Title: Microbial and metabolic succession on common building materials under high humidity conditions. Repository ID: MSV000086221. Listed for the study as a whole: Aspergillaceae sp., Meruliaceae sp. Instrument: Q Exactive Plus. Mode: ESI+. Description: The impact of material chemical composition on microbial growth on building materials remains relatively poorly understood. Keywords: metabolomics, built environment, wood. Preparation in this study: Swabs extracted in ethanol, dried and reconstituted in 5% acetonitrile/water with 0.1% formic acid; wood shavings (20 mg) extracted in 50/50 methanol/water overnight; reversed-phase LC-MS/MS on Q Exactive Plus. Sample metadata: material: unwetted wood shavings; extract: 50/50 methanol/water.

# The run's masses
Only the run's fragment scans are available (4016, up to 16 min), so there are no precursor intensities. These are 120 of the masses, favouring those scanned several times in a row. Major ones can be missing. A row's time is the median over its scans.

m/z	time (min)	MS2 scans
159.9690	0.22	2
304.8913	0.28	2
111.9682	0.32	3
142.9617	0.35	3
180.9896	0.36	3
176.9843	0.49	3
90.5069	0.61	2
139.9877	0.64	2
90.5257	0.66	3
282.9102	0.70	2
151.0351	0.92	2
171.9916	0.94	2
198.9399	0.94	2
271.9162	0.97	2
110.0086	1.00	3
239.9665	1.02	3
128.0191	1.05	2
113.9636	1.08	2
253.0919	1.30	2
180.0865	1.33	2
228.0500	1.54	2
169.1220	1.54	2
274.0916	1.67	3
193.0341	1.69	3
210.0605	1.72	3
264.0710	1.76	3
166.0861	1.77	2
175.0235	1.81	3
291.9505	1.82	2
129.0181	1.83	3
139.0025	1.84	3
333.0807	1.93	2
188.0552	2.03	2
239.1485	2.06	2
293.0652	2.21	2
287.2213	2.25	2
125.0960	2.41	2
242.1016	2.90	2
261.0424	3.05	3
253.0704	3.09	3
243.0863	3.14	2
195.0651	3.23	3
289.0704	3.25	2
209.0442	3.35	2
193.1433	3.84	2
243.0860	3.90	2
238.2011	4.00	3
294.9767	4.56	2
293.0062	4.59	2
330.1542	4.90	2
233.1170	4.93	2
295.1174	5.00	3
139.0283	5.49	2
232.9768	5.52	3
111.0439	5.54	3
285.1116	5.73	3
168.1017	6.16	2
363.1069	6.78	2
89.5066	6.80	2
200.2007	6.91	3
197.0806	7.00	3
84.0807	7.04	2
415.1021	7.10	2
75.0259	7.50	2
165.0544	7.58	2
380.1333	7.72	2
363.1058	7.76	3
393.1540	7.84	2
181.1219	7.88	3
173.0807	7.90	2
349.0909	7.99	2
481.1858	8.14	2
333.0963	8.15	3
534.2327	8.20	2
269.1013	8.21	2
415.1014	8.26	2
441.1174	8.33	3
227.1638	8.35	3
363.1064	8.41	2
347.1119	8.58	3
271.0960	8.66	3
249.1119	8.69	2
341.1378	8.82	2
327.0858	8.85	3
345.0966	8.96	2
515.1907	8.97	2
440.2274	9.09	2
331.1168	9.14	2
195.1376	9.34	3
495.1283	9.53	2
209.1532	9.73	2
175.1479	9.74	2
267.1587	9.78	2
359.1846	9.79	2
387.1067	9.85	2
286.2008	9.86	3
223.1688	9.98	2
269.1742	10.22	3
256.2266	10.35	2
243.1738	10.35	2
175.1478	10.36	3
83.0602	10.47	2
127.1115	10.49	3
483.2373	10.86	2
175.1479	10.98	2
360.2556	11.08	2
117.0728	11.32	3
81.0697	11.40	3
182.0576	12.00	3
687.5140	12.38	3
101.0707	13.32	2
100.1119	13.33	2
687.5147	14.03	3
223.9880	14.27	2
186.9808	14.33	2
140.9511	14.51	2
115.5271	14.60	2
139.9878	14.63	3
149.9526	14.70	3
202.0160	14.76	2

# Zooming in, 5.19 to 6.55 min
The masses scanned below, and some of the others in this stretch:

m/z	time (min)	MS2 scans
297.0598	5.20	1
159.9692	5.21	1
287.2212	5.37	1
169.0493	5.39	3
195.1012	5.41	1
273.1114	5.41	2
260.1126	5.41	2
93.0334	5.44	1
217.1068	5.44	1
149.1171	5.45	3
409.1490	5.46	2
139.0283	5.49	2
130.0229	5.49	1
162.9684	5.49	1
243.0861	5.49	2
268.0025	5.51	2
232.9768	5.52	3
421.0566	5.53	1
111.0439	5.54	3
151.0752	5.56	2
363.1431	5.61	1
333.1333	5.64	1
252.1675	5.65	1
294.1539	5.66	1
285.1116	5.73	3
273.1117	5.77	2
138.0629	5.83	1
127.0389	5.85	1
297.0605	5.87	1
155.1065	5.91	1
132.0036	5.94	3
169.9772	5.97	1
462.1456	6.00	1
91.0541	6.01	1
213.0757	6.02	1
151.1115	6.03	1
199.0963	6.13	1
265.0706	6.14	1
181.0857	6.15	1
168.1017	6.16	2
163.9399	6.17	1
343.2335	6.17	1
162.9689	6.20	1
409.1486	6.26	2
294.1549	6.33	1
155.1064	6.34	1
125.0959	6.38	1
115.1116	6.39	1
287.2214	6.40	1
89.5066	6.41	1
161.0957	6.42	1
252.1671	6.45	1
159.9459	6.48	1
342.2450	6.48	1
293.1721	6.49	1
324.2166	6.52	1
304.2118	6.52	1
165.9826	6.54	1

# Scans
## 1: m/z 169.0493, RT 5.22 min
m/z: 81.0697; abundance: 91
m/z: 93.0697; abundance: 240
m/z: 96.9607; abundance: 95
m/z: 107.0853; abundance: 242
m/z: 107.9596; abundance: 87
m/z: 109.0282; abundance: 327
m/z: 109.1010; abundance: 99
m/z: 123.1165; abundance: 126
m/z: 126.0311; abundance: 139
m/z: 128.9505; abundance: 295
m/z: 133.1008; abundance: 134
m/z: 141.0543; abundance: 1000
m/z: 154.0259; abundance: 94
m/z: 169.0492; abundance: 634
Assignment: C8H9O4+; most likely C8H8O4 as [M+H]+. No structure assigned.
Peaks:
- 169.0492 precursor
- 141.0543 C7H9O3+ (loss of CO)
- 126.0311 C6H6O3+•
- 109.0282 C6H5O2+ (loss of C2H4O2)
- 81.0697 C6H9+ (loss of C2O4)
Chance of each structure for C8H8O4 [M+H]+:
- 2,6-Dimethoxyquinone, COC1=CC(=O)C=C(OC)C1=O, p=16%
- 2,5-Dimethoxy-1,4-benzoquinone, COC1=CC(=O)C(OC)=CC1=O, p=10%
- 4,5-dimethoxycyclohexa-3,5-diene-1,2-dione, COC1=CC(=O)C(=O)C=C1OC, p=4%
- 3,5-dimethoxycyclohexa-3,5-diene-1,2-dione, COC1=CC(=O)C(=O)C(OC)=C1, p=4%
- other, p=66%

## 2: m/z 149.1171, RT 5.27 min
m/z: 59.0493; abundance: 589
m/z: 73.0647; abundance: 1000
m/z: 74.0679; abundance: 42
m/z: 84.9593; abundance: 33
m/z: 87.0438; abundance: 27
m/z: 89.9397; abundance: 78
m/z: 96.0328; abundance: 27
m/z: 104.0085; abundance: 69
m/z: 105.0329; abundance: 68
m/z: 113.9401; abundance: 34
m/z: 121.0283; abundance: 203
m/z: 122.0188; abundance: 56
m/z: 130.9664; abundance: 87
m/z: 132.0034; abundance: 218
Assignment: C7H17O3+; most likely C7H16O3 as [M+H]+. No structure assigned. Class: Organooxygen compounds.
Peaks:
- 73.0647 C4H9O+ (loss of C3H8O2)
- 59.0493 C3H7O+ (loss of C4H10O2)

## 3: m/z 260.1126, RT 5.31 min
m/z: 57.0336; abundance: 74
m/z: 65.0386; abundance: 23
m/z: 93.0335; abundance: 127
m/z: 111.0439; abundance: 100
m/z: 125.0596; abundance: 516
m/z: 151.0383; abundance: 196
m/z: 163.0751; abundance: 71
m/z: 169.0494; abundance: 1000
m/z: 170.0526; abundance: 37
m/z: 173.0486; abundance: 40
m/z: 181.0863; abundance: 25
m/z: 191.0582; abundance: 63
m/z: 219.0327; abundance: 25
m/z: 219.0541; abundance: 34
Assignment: C11H18NO6+; most likely C11H14O6 as [M+NH4]+. No structure assigned. Class: Benzene and substituted derivatives.
Peaks:
- 169.0494 C8H9O4+ (loss of C3H9NO2)
- 163.0751 C10H11O2+
- 151.0383 C8H7O3+
- 125.0596 C7H9O2+
- 111.0439 C6H7O2+
- 93.0335 C6H5O+
- 57.0336 C3H5O+

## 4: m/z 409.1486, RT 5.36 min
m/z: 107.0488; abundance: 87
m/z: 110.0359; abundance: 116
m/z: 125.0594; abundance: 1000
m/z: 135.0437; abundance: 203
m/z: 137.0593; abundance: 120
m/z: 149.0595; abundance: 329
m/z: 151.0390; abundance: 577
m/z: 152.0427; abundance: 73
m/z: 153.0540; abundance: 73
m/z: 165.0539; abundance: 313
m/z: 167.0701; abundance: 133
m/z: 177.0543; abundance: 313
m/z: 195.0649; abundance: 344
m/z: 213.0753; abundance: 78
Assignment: C20H25O9+; most likely C20H24O9 as [M+H]+. No structure assigned.
Peaks:
- 213.0753 C10H13O5+
- 195.0649 C10H11O4+
- 177.0543 C10H9O3+
- 167.0701 C9H11O3+
- 165.0539 C9H9O3+
- 153.0540 C8H9O3+
- 151.0390 C8H7O3+
- 149.0595 C9H9O2+
- 137.0593 C8H9O2+
- 135.0437 C8H7O2+
- 125.0594 C7H9O2+
- 110.0359 C6H6O2+•
- 107.0488 C7H7O+
Chance of each structure for C20H24O9 [M+H]+:
- COc1cc(C(=O)C(CO)Oc2ccc(C(O)C(O)CO)cc2OC)ccc1O (in silico), p=8%
- COc1cc(C(O)C(CO)Oc2c(OC)cc(C(=O)CO)cc2OC)ccc1O, p=3%
- other, p=89%

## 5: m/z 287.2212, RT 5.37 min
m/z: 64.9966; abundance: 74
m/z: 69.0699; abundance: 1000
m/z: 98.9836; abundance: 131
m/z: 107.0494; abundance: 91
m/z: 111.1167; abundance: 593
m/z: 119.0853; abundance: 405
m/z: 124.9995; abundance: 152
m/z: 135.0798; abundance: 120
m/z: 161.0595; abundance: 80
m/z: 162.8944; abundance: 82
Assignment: [M+H]+ of C16H30O4: 2,2,4-Trimethyl-1,3-pentadienol diisobutyrate, CC(C)C(=O)OCC(C)(C)C(OC(=O)C(C)C)C(C)C. Class: Carboxylic acids and derivatives.
Peaks:
- 135.0798 C9H11O+
- 119.0853 C9H11+
- 111.1167 C8H15+
- 107.0494 C7H7O+
- 69.0699 C5H9+
Chance of each structure for C16H30O4 [M+H]+:
- 2,2,4-Trimethyl-1,3-pentadienol diisobutyrate, CC(C)C(=O)OCC(C)(C)C(OC(=O)C(C)C)C(C)C, p=94%
- other, p=6%

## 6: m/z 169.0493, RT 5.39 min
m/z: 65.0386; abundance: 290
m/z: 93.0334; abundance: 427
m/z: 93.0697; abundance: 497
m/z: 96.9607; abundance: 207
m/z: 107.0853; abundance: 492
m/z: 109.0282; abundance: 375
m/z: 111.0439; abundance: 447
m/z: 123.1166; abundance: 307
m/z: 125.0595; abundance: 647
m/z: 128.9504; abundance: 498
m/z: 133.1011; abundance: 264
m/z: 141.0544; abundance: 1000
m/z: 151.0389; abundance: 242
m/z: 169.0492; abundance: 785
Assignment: C8H9O4+; most likely C8H8O4 as [M+H]+. No structure assigned.
Peaks:
- 169.0492 precursor
- 151.0389 C8H7O3+ (loss of H2O)
- 141.0544 C7H9O3+ (loss of CO)
- 125.0595 C7H9O2+ (loss of CO2)
- 111.0439 C6H7O2+ (loss of C2H2O2)
- 109.0282 C6H5O2+ (loss of C2H4O2)
- 93.0334 C6H5O+ (loss of C2H4O3)
- 65.0386 C5H5+
Chance of each structure for C8H8O4 [M+H]+:
- 2,6-Dimethoxyquinone, COC1=CC(=O)C=C(OC)C1=O, p=16%
- 2,5-Dimethoxy-1,4-benzoquinone, COC1=CC(=O)C(OC)=CC1=O, p=10%
- 4,5-dimethoxycyclohexa-3,5-diene-1,2-dione, COC1=CC(=O)C(=O)C=C1OC, p=4%
- 3,5-dimethoxycyclohexa-3,5-diene-1,2-dione, COC1=CC(=O)C(=O)C(OC)=C1, p=4%
- other, p=66%

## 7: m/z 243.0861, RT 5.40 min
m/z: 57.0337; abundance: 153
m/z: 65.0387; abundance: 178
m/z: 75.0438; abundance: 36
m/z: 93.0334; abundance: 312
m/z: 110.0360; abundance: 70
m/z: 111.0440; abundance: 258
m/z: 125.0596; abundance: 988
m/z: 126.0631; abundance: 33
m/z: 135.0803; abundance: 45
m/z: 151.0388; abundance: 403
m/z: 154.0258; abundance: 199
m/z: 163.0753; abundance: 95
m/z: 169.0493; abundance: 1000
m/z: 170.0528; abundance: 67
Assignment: C11H15O6+; most likely C11H14O6 as [M+H]+. No structure assigned. Class: Benzene and substituted derivatives.
Peaks:
- 169.0493 C8H9O4+ (loss of C3H6O2)
- 163.0753 C10H11O2+ (loss of CH4O4)
- 154.0258 C7H6O4+•
- 151.0388 C8H7O3+ (loss of C3H8O3)
- 135.0803 C9H11O+
- 125.0596 C7H9O2+
- 111.0440 C6H7O2+
- 93.0334 C6H5O+
- 65.0387 C5H5+
- 57.0337 C3H5O+
Chance of each structure for C11H14O6 [M+H]+:
- 4-(1,3-dihydroxypropan-2-yloxy)-3-methoxybenzoic acid, COc1cc(C(=O)O)ccc1OC(CO)CO, p=6%
- 4-(2,3-dihydroxypropoxy)-3-methoxybenzoic acid, COc1cc(C(=O)O)ccc1OCC(O)CO, p=4%
- other, p=90%

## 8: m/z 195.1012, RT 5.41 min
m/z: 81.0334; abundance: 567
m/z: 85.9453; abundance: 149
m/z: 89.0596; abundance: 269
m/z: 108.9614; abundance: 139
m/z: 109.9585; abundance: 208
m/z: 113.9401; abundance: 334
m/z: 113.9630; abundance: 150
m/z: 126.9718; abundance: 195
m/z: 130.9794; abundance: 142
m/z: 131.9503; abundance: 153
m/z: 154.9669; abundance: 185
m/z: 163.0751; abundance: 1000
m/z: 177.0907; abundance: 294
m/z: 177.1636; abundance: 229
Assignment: C11H15O3+; most likely C11H14O3 as [M+H]+. No structure assigned.
Peaks:
- 177.0907 C11H13O2+ (loss of H2O)
- 163.0751 C10H11O2+ (loss of CH4O)
- 81.0334 C5H5O+

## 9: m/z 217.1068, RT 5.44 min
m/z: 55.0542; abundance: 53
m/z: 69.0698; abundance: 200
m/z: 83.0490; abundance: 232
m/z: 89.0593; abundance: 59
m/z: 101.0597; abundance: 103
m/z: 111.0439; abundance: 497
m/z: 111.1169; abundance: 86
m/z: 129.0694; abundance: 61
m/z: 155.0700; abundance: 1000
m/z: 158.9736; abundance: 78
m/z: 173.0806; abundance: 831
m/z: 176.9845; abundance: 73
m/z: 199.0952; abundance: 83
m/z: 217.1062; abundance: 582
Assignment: Ion formula C10H17O5+; adduct and structure open.
Peaks:
- 217.1062 precursor
- 199.0952 C10H15O4+ (loss of H2O)
- 173.0806 C8H13O4+ (loss of C2H4O)
- 155.0700 C8H11O3+ (loss of C2H6O2)
- 111.1169 C8H15+
- 111.0439 C6H7O2+
- 101.0597 C5H9O2+
- 89.0593 C4H9O2+
- 83.0490 C5H7O+
- 69.0698 C5H9+
- 55.0542 C4H7+

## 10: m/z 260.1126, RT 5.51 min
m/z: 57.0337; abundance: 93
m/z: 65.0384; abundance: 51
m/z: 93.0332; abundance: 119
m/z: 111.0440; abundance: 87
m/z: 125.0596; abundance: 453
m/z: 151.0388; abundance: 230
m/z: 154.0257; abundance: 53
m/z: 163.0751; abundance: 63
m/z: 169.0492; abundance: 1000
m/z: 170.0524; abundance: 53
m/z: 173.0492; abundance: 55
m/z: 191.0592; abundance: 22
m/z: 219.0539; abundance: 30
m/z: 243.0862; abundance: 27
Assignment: C11H18NO6+; most likely C11H14O6 as [M+NH4]+. No structure assigned. Class: Benzene and substituted derivatives.
Peaks:
- 169.0492 C8H9O4+ (loss of C3H9NO2)
- 163.0751 C10H11O2+
- 151.0388 C8H7O3+
- 125.0596 C7H9O2+
- 111.0440 C6H7O2+
- 93.0332 C6H5O+
- 65.0384 C5H5+
- 57.0337 C3H5O+

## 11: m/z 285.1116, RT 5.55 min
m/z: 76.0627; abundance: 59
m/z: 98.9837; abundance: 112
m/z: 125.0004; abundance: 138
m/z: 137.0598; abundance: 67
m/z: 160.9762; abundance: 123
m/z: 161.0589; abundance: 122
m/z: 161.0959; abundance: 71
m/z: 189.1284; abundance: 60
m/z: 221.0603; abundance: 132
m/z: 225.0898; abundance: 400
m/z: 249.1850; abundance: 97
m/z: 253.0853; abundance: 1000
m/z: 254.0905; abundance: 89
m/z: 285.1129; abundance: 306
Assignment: Ion formula C17H17O4+; adduct and structure open.
Peaks:
- 285.1129 precursor
- 253.0853 C16H13O3+ (loss of CH4O)
- 225.0898 C15H13O2+ (loss of C2H4O2)
- 221.0603 C15H9O2+
- 161.0959 C11H13O+
- 161.0589 C10H9O2+
- 137.0598 C8H9O2+

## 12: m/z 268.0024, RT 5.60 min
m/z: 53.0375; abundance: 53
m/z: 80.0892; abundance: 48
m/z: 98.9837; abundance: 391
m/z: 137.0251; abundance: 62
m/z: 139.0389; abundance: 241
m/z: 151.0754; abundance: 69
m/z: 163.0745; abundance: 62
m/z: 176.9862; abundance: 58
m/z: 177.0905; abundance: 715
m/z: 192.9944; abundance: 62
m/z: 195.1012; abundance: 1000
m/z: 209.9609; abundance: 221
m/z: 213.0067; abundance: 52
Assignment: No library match. No confident formula.

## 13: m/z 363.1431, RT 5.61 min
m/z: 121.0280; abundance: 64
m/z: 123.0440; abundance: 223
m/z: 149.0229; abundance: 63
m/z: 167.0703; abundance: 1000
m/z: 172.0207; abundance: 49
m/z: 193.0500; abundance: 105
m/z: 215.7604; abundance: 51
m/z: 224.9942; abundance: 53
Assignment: Ion formula C19H23O7+; adduct and structure open.
Peaks:
- 193.0500 C10H9O4+
- 167.0703 C9H11O3+
- 149.0229 C8H5O3+
- 123.0440 C7H7O2+
- 121.0280 C7H5O2+

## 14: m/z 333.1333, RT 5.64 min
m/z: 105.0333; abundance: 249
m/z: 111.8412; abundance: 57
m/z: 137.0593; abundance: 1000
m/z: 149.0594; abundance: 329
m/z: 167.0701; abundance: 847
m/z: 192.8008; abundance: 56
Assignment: Ion formula C18H21O6+; adduct and structure open.
Peaks:
- 167.0701 C9H11O3+
- 149.0594 C9H9O2+
- 137.0593 C8H9O2+
- 105.0333 C7H5O+

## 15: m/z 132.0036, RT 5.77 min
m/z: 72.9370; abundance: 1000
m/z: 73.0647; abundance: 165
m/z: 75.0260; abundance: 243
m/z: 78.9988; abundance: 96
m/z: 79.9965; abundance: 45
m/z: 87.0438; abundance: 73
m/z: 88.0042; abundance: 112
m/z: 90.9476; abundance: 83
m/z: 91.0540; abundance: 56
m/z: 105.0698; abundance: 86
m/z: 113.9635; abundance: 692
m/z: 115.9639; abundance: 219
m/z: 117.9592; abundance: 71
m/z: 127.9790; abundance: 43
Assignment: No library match. No confident formula.

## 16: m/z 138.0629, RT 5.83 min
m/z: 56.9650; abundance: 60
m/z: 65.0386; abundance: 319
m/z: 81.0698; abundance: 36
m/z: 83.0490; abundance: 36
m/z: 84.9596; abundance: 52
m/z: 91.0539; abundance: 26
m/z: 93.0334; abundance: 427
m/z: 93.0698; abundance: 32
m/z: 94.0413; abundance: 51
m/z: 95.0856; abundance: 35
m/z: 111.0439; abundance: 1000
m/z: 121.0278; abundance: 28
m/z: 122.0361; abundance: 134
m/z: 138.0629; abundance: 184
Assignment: Tentative composition C8H9O2+. What was isolated is the M+1 isotope of that ion.

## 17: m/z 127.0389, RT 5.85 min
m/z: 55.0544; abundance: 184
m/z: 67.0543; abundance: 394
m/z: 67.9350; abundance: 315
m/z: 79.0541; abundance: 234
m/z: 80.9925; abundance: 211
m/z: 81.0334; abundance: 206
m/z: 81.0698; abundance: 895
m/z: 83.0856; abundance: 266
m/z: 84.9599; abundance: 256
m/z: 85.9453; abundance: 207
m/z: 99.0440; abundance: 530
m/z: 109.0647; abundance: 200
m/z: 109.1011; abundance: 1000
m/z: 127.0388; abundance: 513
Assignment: Tentative composition C6H7O3+. Some main peaks are unassigned, so the spectrum may be mixed.

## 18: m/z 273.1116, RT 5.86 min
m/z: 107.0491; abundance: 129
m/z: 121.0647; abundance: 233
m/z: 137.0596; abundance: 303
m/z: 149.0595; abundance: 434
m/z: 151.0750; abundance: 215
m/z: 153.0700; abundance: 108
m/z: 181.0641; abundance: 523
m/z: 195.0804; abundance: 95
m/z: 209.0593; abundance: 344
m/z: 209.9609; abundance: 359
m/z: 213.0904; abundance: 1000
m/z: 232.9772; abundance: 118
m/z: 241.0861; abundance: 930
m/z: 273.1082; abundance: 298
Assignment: C16H17O4+; most likely C16H16O4 as [M+H]+. No structure assigned. Class: Stilbenes.
Peaks:
- 241.0861 C15H13O3+ (loss of CH4O)
- 213.0904 C14H13O2+ (loss of C2H4O2)
- 209.0593 C14H9O2+
- 195.0804 C14H11O+ (loss of C2H6O3)
- 181.0641 C13H9O+ (loss of C3H8O3)
- 153.0700 C12H9+
- 151.0750 C9H11O2+
- 149.0595 C9H9O2+
- 137.0596 C8H9O2+
- 121.0647 C8H9O+
- 107.0491 C7H7O+
Chance of each structure for C16H16O4 [M+H]+:
- 3,3'-dimethoxystilbene-4,4'-diol, COc1cc(C=Cc2ccc(O)c(OC)c2)ccc1O, p=9%
- COc1ccc(C=Cc2ccc(OC)c(O)c2)cc1O, p=7%
- other, p=84%

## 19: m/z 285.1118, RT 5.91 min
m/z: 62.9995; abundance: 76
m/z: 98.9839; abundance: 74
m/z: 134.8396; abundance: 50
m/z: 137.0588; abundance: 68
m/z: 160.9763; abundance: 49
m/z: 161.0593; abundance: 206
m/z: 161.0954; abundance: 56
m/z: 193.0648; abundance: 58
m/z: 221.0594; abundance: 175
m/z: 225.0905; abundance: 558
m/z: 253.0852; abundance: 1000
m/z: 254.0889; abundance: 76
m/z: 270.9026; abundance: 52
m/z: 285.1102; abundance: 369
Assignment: Ion formula C17H17O4+; adduct and structure open.
Peaks:
- 285.1102 precursor
- 253.0852 C16H13O3+ (loss of CH4O)
- 225.0905 C15H13O2+ (loss of C2H4O2)
- 221.0594 C15H9O2+
- 193.0648 C14H9O+ (loss of C3H8O3)
- 161.0954 C11H13O+
- 161.0593 C10H9O2+
- 137.0588 C8H9O2+

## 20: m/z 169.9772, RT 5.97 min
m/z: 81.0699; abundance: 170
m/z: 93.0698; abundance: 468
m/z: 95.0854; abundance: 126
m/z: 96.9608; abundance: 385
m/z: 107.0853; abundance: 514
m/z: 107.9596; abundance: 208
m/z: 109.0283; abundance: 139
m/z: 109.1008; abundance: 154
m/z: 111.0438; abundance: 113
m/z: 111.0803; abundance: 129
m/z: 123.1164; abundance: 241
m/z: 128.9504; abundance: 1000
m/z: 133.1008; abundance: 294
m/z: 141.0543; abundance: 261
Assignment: Likely iron adduct ion: FeC4H6N2O2+. This scan alone may not settle the call.

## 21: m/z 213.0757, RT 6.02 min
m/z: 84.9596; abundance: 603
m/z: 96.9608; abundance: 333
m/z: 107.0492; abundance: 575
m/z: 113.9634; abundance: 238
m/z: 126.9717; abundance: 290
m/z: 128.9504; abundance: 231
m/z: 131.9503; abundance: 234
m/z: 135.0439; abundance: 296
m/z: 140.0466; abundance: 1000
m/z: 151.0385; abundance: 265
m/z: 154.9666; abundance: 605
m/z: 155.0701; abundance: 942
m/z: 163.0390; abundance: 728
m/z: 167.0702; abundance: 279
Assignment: C10H13O5+; most likely C10H12O5 as [M+H]+. No structure assigned.
Peaks:
- 167.0702 C9H11O3+ (loss of CH2O2)
- 163.0390 C9H7O3+
- 155.0701 C8H11O3+ (loss of C2H2O2)
- 151.0385 C8H7O3+ (loss of C2H6O2)
- 140.0466 C7H8O3+•
- 135.0439 C8H7O2+ (loss of C2H6O3)
- 107.0492 C7H7O+
Chance of each structure for C10H12O5 [M+H]+:
- Danielone, COc1cc(C(=O)CO)cc(OC)c1O, p=34%
- other, p=66%

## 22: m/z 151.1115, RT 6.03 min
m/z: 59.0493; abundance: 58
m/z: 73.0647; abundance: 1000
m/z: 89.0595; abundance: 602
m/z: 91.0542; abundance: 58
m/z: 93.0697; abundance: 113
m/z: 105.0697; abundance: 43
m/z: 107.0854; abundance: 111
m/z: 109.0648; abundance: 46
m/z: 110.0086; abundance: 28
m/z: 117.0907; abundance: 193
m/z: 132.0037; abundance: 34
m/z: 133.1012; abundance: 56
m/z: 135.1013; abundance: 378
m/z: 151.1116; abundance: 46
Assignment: Ion formula C10H15O+; adduct and structure open.
Peaks:
- 151.1116 precursor
- 133.1012 C10H13+ (loss of H2O)
- 109.0648 C7H9O+ (loss of C3H6)
- 107.0854 C8H11+ (loss of C2H4O)
- 105.0697 C8H9+ (loss of C2H6O)
- 93.0697 C7H9+ (loss of C3H6O)
- 91.0542 C7H7+ (loss of C3H8O)
- 73.0647 C4H9O+ (loss of C6H6)
- 59.0493 C3H7O+ (loss of C7H8)

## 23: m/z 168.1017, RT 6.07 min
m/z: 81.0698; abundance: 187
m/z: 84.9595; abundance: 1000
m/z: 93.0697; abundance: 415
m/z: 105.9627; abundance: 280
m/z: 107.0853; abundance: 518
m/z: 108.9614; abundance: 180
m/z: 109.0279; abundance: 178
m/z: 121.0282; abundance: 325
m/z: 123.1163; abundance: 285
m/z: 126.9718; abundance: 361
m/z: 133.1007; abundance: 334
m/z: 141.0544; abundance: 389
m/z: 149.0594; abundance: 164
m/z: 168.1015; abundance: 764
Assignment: Ion formula C9H14NO2+; adduct and structure open. Some main peaks are unassigned, so the spectrum may be mixed.

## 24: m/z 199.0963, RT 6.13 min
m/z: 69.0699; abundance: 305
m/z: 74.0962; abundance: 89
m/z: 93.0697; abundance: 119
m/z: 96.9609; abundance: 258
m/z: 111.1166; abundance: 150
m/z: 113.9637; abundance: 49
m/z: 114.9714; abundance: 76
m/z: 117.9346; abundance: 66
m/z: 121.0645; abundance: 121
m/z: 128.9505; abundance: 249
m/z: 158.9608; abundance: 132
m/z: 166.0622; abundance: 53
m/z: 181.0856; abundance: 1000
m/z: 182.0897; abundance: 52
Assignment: C10H15O4+; most likely C10H14O4 as [M+H]+. No structure assigned. Class: Phenols.
Peaks:
- 181.0856 C10H13O3+ (loss of H2O)
- 121.0645 C8H9O+ (loss of C2H6O3)
- 111.1166 C8H15+ (loss of C2O4)
- 93.0697 C7H9+
- 69.0699 C5H9+

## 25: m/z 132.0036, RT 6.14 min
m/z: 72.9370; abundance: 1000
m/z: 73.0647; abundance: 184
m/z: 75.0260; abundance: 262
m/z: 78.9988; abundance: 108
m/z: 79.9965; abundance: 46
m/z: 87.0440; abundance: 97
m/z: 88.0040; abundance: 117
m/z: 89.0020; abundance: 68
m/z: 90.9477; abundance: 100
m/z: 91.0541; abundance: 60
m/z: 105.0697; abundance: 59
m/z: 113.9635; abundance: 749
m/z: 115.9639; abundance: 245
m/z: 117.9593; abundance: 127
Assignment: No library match. No confident formula.

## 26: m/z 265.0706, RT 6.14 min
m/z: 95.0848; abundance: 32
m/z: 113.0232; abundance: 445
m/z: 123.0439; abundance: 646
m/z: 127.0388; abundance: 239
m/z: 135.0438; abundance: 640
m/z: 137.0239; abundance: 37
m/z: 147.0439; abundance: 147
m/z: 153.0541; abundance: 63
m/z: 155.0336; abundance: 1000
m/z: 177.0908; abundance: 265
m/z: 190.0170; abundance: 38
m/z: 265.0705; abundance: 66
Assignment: Ion formula C13H13O6+; adduct and structure open.
Peaks:
- 265.0705 precursor
- 177.0908 C11H13O2+ (loss of C2O4)
- 155.0336 C7H7O4+
- 153.0541 C8H9O3+
- 147.0439 C9H7O2+
- 135.0438 C8H7O2+
- 127.0388 C6H7O3+
- 123.0439 C7H7O2+
- 113.0232 C5H5O3+

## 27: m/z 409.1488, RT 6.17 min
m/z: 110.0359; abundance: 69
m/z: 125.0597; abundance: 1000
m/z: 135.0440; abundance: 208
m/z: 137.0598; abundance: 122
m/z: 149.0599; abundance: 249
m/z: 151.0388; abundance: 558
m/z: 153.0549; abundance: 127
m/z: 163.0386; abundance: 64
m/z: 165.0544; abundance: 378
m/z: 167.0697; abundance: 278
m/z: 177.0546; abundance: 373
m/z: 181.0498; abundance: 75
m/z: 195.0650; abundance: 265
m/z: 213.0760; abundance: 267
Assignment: C20H25O9+; most likely C20H24O9 as [M+H]+. No structure assigned.
Peaks:
- 213.0760 C10H13O5+
- 195.0650 C10H11O4+
- 181.0498 C9H9O4+
- 177.0546 C10H9O3+
- 167.0697 C9H11O3+
- 165.0544 C9H9O3+
- 163.0386 C9H7O3+
- 153.0549 C8H9O3+
- 151.0388 C8H7O3+
- 149.0599 C9H9O2+
- 137.0598 C8H9O2+
- 135.0440 C8H7O2+
- 125.0597 C7H9O2+
Chance of each structure for C20H24O9 [M+H]+:
- COc1cc(C(=O)C(CO)Oc2ccc(C(O)C(O)CO)cc2OC)ccc1O (in silico), p=8%
- COc1cc(C(O)C(CO)Oc2c(OC)cc(C(=O)CO)cc2OC)ccc1O, p=3%
- other, p=89%

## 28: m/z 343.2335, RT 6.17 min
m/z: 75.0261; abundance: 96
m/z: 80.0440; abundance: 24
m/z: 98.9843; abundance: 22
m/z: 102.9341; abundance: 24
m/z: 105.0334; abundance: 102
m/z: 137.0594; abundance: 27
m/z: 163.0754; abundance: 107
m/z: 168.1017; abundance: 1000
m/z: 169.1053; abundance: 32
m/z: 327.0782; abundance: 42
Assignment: Tentative composition C16H31N4O4+.
Peaks:
- 168.1017 C9H14NO2+
- 163.0754 C10H11O2+
- 105.0334 C7H5O+

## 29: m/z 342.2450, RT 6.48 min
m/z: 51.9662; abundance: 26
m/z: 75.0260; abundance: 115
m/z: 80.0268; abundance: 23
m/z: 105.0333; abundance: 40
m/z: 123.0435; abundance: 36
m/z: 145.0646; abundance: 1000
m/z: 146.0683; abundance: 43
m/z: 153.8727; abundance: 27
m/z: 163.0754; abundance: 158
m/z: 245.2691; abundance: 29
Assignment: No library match. Candidate ion formulas, none certain: C19H36NO2S+ 0.76. Top candidate: [M+H]+ of C19H35NO2S. Under C19H36NO2S+: fragment formulas: 163.0754 C10H11O2+, 145.0646 C10H9O+, 75.0260 C3H7S+.

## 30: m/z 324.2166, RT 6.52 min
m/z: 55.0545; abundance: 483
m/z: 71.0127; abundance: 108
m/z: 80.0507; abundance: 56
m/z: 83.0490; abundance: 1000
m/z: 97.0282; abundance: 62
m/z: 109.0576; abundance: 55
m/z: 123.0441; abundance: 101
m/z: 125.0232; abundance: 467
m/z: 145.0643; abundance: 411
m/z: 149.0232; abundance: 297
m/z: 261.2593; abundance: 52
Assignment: Ion formula C18H30NO4+; adduct and structure open.
Peaks:
- 149.0232 C8H5O3+
- 145.0643 C10H9O+
- 125.0232 C6H5O3+
- 123.0441 C7H7O2+
- 97.0282 C5H5O2+
- 83.0490 C5H7O+
- 71.0127 C3H3O2+
- 55.0545 C4H7+

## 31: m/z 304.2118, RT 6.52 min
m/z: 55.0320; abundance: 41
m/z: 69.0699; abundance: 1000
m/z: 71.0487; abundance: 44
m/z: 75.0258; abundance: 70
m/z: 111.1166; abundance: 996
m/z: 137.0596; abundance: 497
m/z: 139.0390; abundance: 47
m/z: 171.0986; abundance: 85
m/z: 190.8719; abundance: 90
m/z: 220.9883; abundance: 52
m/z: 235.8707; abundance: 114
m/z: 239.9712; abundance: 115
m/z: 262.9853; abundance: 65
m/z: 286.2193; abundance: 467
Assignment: Tentative composition C15H30NO5+. This spectrum alone may not be enough to confirm it.
Peaks:
- 139.0390 C7H7O3+
- 137.0596 C8H9O2+
- 111.1166 C8H15+
- 71.0487 C4H7O+
- 69.0699 C5H9+

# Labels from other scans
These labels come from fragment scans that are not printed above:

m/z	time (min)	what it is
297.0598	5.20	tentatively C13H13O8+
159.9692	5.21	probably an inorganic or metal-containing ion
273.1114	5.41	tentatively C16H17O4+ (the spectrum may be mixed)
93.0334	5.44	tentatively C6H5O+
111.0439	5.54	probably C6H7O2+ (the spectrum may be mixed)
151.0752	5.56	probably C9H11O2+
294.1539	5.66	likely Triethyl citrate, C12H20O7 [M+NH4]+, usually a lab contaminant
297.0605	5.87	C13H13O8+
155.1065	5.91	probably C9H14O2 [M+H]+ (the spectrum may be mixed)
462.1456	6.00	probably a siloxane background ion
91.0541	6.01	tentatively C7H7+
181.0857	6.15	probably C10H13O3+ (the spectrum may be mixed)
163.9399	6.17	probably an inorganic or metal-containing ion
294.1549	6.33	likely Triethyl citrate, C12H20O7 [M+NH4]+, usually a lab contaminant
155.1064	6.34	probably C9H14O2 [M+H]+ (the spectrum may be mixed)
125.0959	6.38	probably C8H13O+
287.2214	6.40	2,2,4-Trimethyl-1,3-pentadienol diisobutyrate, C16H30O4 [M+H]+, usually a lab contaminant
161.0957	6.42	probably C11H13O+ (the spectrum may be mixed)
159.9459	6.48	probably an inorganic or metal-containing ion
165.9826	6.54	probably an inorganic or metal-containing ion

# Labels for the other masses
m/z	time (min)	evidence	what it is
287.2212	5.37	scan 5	2,2,4-Trimethyl-1,3-pentadienol diisobutyrate, C16H30O4 [M+H]+, usually a lab contaminant
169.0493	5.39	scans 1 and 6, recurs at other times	probably C8H8O4 [M+H]+ (perhaps background, or a peak's tail)
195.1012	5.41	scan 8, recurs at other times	probably C11H14O3 [M+H]+ (perhaps background, or a peak's tail)
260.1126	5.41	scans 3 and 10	probably C11H14O6 [M+NH4]+
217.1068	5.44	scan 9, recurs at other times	C10H17O5+ (perhaps background, or a peak's tail)
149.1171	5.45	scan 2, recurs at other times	probably C7H16O3 [M+H]+ (perhaps background, or a peak's tail)
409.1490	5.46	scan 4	probably C20H24O9 [M+H]+
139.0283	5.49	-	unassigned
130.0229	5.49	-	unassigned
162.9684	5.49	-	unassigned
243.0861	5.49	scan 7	probably C11H14O6 [M+H]+
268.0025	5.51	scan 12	unassigned
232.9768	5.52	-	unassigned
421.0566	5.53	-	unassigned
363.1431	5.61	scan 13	C19H23O7+
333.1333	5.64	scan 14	C18H21O6+
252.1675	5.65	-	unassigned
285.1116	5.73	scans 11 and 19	C17H17O4+
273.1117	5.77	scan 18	probably C16H16O4 [M+H]+
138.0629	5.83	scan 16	perhaps an isotope peak of C8H9O2+
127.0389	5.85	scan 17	tentatively C6H7O3+ (the spectrum may be mixed)
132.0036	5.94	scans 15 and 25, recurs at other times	unassigned (perhaps background, or a peak's tail)
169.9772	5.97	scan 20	probably an iron adduct ion
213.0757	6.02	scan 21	probably C10H12O5 [M+H]+
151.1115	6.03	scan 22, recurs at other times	C10H15O+ (perhaps background, or a peak's tail)
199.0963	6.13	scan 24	probably C10H14O4 [M+H]+
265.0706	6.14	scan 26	C13H13O6+
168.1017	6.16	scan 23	probably C9H14NO2+ (the spectrum may be mixed)
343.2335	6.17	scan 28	tentatively C16H31N4O4+
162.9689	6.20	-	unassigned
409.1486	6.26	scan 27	probably C20H24O9 [M+H]+
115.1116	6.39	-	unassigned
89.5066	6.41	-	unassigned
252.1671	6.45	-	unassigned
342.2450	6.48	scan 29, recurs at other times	unassigned (perhaps background, or a peak's tail)
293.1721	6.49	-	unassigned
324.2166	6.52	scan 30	C18H30NO4+
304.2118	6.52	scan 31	tentatively C15H30NO5+